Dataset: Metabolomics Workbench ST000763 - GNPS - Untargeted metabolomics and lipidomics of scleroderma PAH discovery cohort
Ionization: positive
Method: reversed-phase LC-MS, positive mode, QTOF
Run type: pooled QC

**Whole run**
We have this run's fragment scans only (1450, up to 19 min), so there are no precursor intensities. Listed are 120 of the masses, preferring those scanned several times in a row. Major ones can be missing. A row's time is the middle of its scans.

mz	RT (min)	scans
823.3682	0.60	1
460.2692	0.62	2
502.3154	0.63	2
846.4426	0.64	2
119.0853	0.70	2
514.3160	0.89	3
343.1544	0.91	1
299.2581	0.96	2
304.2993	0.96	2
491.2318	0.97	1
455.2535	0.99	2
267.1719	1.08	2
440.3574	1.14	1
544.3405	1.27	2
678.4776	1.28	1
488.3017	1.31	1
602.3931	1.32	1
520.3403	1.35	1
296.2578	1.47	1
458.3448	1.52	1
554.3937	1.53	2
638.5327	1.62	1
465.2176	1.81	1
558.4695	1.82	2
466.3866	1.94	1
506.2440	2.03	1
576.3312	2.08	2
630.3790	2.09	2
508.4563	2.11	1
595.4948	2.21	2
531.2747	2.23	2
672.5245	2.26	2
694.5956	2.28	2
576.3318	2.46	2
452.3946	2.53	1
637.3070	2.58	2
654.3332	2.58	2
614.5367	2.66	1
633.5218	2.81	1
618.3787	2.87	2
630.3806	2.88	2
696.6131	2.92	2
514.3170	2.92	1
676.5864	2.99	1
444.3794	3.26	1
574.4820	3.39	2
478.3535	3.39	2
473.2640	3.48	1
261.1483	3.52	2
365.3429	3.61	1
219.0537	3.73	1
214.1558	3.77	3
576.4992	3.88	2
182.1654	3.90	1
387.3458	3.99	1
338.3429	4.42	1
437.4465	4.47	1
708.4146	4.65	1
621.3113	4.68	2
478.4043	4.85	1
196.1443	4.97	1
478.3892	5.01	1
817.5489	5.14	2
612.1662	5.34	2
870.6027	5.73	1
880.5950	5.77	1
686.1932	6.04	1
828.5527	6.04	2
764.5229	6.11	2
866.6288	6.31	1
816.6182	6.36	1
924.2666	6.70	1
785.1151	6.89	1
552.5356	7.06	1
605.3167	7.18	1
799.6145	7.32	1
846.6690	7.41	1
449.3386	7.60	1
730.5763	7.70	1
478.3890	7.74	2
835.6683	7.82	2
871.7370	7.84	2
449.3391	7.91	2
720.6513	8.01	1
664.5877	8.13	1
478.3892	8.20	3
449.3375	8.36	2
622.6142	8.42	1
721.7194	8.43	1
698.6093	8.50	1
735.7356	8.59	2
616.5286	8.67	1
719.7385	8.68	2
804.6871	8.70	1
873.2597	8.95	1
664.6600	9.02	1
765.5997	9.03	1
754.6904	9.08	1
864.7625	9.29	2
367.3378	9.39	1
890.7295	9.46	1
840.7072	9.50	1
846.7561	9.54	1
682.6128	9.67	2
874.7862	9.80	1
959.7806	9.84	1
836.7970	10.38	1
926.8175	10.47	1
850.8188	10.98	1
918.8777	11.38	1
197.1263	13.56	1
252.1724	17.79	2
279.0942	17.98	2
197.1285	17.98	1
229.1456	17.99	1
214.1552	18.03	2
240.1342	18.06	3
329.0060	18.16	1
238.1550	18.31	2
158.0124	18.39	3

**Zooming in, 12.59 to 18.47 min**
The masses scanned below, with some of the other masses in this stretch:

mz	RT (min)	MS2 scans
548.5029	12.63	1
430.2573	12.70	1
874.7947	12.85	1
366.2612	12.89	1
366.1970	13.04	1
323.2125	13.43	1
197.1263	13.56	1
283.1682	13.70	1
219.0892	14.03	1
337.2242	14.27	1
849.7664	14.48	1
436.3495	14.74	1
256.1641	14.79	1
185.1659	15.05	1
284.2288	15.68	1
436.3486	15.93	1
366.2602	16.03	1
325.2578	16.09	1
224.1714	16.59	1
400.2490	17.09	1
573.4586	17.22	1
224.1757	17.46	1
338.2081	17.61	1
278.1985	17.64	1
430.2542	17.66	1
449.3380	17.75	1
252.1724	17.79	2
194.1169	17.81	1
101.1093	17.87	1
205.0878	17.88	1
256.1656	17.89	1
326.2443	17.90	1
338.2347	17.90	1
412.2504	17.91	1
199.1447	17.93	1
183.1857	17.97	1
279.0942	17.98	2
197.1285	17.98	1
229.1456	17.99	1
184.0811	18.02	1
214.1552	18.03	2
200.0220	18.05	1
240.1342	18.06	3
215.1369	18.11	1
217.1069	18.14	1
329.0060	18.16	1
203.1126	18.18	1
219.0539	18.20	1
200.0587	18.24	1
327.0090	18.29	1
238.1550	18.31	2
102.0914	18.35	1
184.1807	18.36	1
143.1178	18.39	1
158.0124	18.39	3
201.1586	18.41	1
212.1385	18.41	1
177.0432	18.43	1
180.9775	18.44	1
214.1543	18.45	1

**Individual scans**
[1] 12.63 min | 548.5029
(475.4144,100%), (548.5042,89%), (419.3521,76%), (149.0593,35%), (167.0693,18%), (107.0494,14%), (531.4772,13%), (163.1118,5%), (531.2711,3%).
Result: [M+NH4]+ of C35H62O3; probably Irganox 1076, CCCCCCCCCCCCCCCCCCOC(=O)CCc1cc(C(C)(C)C)c(O)c(C(C)(C)C)c1 or a near isomer.
Possible structures for C35H62O3 [M+NH4]+ (probability): Irganox 1076, CCCCCCCCCCCCCCCCCCOC(=O)CCc1cc(C(C)(C)C)c(O)c(C(C)(C)C)c1 45% | octadecyl 3-(2,3-ditert-butyl-4-hydroxyphenyl)propanoate, CCCCCCCCCCCCCCCCCCOC(=O)CCc1ccc(O)c(C(C)(C)C)c1C(C)(C)C 3% | other 52%
Peaks: 107.0494 = C7H7O+ | 149.0593 = C9H9O2+ | 163.1118 = C11H15O+ | 419.3521 = C27H47O3+ loss of C8H19N | 475.4144 = C31H55O3+ loss of C4H11N | 531.4772 = C35H63O3+ loss of NH3 | 548.5042 = C35H66NO3+ (precursor)

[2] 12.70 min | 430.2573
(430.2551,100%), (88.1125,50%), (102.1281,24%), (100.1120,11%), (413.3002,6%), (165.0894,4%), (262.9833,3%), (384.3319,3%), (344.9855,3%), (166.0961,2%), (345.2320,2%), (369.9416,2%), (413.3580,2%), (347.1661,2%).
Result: Fragments with one fitting formula: 102.1281 C6H16N+, 100.1120 C6H14N+, 88.1125 C5H14N+. Formula: undetermined. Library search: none.

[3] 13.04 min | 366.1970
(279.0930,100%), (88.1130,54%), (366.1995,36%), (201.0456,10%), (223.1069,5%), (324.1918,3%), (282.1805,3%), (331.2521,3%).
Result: Ranked ion formulas (unconfirmed): C25H24N3+, score 0.55. Assuming C25H24N3+: peaks explained: 279.0930 C20H11N2+, 88.1130 C5H14N+. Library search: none.

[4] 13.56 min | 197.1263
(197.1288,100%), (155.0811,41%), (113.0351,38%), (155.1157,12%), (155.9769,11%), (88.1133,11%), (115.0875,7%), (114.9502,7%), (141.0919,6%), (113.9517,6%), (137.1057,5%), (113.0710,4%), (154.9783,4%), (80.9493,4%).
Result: Ion C10H17N2O2+, likely [M+H]+ of C10H16N2O2; structure open.
Peaks: 113.0351 = C4H5N2O2+ loss of C6H12 | 113.0710 = C5H9N2O+ loss of C5H8O | 115.0875 = C5H11N2O+ loss of C5H6O | 141.0919 = C8H13O2+ loss of C2H4N2 | 155.0811 = C7H11N2O2+ loss of C3H6 | 197.1288 = C10H17N2O2+ (precursor)

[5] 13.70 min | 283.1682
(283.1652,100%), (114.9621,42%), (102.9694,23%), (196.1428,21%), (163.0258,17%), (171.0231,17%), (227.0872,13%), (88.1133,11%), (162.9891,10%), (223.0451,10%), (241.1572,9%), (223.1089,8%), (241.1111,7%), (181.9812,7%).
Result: Losses from the precursor: C2H2O to 241.1572. Formula: undetermined. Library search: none.

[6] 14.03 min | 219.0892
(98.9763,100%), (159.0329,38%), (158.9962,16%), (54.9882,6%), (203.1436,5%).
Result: Likely metal adduct ion.

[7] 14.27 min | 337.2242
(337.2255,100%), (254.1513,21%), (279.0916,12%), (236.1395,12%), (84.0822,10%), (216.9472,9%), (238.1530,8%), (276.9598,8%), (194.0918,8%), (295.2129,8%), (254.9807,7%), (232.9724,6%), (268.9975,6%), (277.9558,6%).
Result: Losses from the precursor: C2H2O to 295.2129. Formula: undetermined. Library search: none.

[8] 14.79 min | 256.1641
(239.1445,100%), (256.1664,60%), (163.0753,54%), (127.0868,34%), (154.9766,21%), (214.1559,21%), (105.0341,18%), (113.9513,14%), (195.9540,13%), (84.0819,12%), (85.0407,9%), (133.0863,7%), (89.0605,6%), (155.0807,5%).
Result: Fragments with one fitting formula: 133.0863 C6H13O3+, 89.0605 C4H9O2+. Formula: undetermined. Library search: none.

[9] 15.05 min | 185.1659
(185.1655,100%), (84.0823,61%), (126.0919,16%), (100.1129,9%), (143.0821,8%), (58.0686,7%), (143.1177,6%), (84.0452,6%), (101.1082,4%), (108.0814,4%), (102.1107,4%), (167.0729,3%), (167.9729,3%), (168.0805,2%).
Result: Best ion formula, uncertain: C10H21N2O+. This scan alone may not settle the call.

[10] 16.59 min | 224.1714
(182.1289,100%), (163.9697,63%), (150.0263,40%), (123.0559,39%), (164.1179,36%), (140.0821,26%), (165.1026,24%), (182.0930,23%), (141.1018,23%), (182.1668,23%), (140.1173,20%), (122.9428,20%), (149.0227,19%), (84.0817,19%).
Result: Formula: undetermined. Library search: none.

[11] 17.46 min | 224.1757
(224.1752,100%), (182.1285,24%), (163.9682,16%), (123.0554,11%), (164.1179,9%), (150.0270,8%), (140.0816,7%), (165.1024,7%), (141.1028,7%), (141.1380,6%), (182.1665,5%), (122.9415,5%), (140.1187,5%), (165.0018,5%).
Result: Losses from the precursor: C3H6 to 182.1285, C3H9N to 165.1024. Fragments with one fitting formula: 164.1179 C9H14N3+, 141.1380 C8H17N2+, 141.1028 C7H13N2O+, 140.0816 C6H10N3O+. Formula: undetermined. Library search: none.

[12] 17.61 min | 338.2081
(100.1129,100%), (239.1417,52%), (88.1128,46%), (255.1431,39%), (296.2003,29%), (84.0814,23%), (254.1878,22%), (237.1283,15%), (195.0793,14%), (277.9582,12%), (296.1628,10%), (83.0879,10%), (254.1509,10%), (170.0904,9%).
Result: Fragments with one fitting formula: 100.1129 C6H14N+, 88.1128 C5H14N+, 84.0814 C5H10N+. Ranked ion formulas (unconfirmed): C17H28N3O4+, score 0.30. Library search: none.

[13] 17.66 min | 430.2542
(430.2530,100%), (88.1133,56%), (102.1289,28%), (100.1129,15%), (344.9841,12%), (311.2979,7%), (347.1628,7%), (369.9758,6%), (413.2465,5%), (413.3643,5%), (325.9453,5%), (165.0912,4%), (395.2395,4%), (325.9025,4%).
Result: Fragments with one fitting formula: 100.1129 C6H14N+. Formula: undetermined. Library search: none.

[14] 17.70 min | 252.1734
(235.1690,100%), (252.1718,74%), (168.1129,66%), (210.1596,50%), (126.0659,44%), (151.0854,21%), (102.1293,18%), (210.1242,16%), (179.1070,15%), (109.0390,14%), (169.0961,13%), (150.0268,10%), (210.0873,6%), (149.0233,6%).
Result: Formula: undetermined. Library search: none.

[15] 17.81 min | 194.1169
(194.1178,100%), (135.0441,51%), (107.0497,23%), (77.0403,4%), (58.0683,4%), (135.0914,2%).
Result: Tentatively (4-carboxyphenyl)methyl-trimethylazanium, C[N+](C)(C)Cc1ccc(C(=O)O)cc1 (C11H16NO2, [M]+).
Possible structures for C11H16NO2 [M]+ (probability): (4-carboxyphenyl)methyl-trimethylazanium, C[N+](C)(C)Cc1ccc(C(=O)O)cc1 55% | (3-carboxyphenyl)methyl-trimethylazanium, C[N+](C)(C)Cc1cccc(C(=O)O)c1 6% | other 39%
Peaks: 107.0497 = C7H7O+ loss of C4H9NO | 135.0441 = C8H7O2+ loss of C3H9N | 194.1178 = C11H16NO2+ (precursor)

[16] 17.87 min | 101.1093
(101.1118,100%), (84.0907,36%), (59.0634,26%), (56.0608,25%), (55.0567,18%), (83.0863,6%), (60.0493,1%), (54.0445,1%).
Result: Losses from the precursor: C3H6 to 59.0634. Formula: undetermined. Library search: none.

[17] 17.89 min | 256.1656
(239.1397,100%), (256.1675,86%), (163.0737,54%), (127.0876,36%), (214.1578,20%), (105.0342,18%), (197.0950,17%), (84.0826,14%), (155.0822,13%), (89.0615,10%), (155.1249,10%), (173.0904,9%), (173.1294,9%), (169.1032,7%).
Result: Best ion formula, uncertain: C12H22N3O3+. This scan alone may not settle the call.
Peaks: 105.0342 = C7H5O+ | 127.0876 = C6H11N2O+ loss of C6H11NO2 | 155.0822 = C7H11N2O2+ loss of C5H11NO | 173.1294 = C8H17N2O2+ loss of C4H5NO | 239.1397 = C12H19N2O3+ loss of NH3 | 256.1675 = C12H22N3O3+ (precursor)

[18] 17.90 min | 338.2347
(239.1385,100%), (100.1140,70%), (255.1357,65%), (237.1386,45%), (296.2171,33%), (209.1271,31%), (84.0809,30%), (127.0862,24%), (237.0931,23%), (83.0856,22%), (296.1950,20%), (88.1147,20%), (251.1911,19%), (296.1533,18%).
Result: Fragments with one fitting formula: 84.0809 C5H10N+, 83.0856 C6H11+. Formula: undetermined. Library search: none.

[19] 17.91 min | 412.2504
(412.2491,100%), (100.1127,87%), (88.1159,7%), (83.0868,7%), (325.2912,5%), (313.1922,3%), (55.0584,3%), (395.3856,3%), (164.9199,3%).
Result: Fragments with one fitting formula: 100.1127 C6H14N+. Ranked ion formulas (unconfirmed): C25H34NO4+, score 0.09. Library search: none.

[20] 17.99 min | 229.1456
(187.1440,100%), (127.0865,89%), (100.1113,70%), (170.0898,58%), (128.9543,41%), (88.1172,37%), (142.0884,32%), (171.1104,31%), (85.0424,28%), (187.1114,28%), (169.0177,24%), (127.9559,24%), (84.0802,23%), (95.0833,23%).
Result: Fragments with one fitting formula: 100.1113 C6H14N+, 84.0802 C5H10N+. Formula: undetermined. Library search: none.

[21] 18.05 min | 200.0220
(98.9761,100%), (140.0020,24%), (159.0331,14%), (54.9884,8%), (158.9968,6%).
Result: Likely calcium adduct ion: CaC6H10NO4+.

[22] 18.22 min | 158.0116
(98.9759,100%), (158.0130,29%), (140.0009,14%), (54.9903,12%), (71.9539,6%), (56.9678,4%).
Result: Likely inorganic or metal-containing ion.

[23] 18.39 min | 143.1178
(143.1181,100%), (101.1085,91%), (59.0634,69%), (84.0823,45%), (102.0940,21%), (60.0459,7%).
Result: Best ion formula, uncertain: C7H15N2O+. This ion alone may not settle the call.

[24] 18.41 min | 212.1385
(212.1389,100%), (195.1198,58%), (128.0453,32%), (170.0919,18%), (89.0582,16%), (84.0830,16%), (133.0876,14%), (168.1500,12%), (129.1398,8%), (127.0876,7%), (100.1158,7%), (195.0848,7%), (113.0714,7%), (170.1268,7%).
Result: Losses from the precursor: C3H6 to 170.0919, CO2 to 168.1500. Fragments with one fitting formula: 170.0919 C7H12N3O2+, 127.0876 C6H11N2O+, 113.0714 C5H9N2O+. Formula: undetermined. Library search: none.

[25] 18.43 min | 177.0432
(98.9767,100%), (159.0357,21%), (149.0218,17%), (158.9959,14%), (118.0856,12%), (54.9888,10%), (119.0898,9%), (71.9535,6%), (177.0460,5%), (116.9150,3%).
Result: Likely metal adduct ion.

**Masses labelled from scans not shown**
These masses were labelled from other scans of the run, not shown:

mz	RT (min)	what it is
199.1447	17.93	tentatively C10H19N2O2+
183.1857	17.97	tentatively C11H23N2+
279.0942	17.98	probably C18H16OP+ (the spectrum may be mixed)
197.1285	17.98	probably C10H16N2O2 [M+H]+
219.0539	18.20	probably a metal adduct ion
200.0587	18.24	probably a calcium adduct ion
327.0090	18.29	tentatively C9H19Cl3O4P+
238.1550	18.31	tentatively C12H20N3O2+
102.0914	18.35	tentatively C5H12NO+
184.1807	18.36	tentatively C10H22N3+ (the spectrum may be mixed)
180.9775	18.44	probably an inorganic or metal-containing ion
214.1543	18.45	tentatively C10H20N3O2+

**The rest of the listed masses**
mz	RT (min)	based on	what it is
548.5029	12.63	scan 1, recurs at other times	likely Irganox 1076 or an isomer, C35H62O3 [M+NH4]+, usually a lab contaminant (perhaps background, or a peak's tail)
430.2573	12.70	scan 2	unlabelled
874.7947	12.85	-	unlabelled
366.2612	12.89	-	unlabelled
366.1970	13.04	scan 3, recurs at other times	unlabelled (perhaps background, or a peak's tail)
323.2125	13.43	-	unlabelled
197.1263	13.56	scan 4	probably C10H16N2O2 [M+H]+
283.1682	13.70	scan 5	unlabelled
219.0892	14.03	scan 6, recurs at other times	probably a metal adduct ion (perhaps background, or a peak's tail)
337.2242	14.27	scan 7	unlabelled
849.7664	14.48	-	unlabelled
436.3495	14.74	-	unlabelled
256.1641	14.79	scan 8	unlabelled
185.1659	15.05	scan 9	tentatively C10H21N2O+
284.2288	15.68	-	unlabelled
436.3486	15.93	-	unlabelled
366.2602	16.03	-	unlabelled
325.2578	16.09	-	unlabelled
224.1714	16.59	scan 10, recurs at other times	unlabelled (perhaps background, or a peak's tail)
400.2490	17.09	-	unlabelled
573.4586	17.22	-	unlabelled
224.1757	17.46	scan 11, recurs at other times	unlabelled (perhaps background, or a peak's tail)
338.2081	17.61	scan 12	unlabelled
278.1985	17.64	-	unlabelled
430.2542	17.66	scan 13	unlabelled
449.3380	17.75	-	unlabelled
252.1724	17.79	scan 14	unlabelled
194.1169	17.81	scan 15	tentatively (4-carboxyphenyl)methyl-trimethylazanium, C11H16NO2 [M]+, usually a lab contaminant
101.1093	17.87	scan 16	unlabelled
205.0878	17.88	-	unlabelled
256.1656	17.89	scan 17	tentatively C12H22N3O3+
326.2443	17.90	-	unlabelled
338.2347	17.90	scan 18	unlabelled
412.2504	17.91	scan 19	unlabelled
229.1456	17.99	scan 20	unlabelled
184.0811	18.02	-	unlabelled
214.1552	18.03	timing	probably [M+NH4]+ of the molecule that gives 197.1285 (C10H16N2O2)
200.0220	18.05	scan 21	probably a calcium adduct ion
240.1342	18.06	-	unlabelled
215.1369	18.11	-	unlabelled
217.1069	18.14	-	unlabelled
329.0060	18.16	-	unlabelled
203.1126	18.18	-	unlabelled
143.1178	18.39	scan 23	tentatively C7H15N2O+
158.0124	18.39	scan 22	probably an inorganic or metal-containing ion
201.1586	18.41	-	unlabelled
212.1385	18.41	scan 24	unlabelled
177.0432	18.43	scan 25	probably a metal adduct ion

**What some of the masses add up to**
- At 17.98 min, 2 masses probably come from one molecule, C10H16N2O2: 197.1285 [M+H]+ and 214.1552 [M+NH4]+.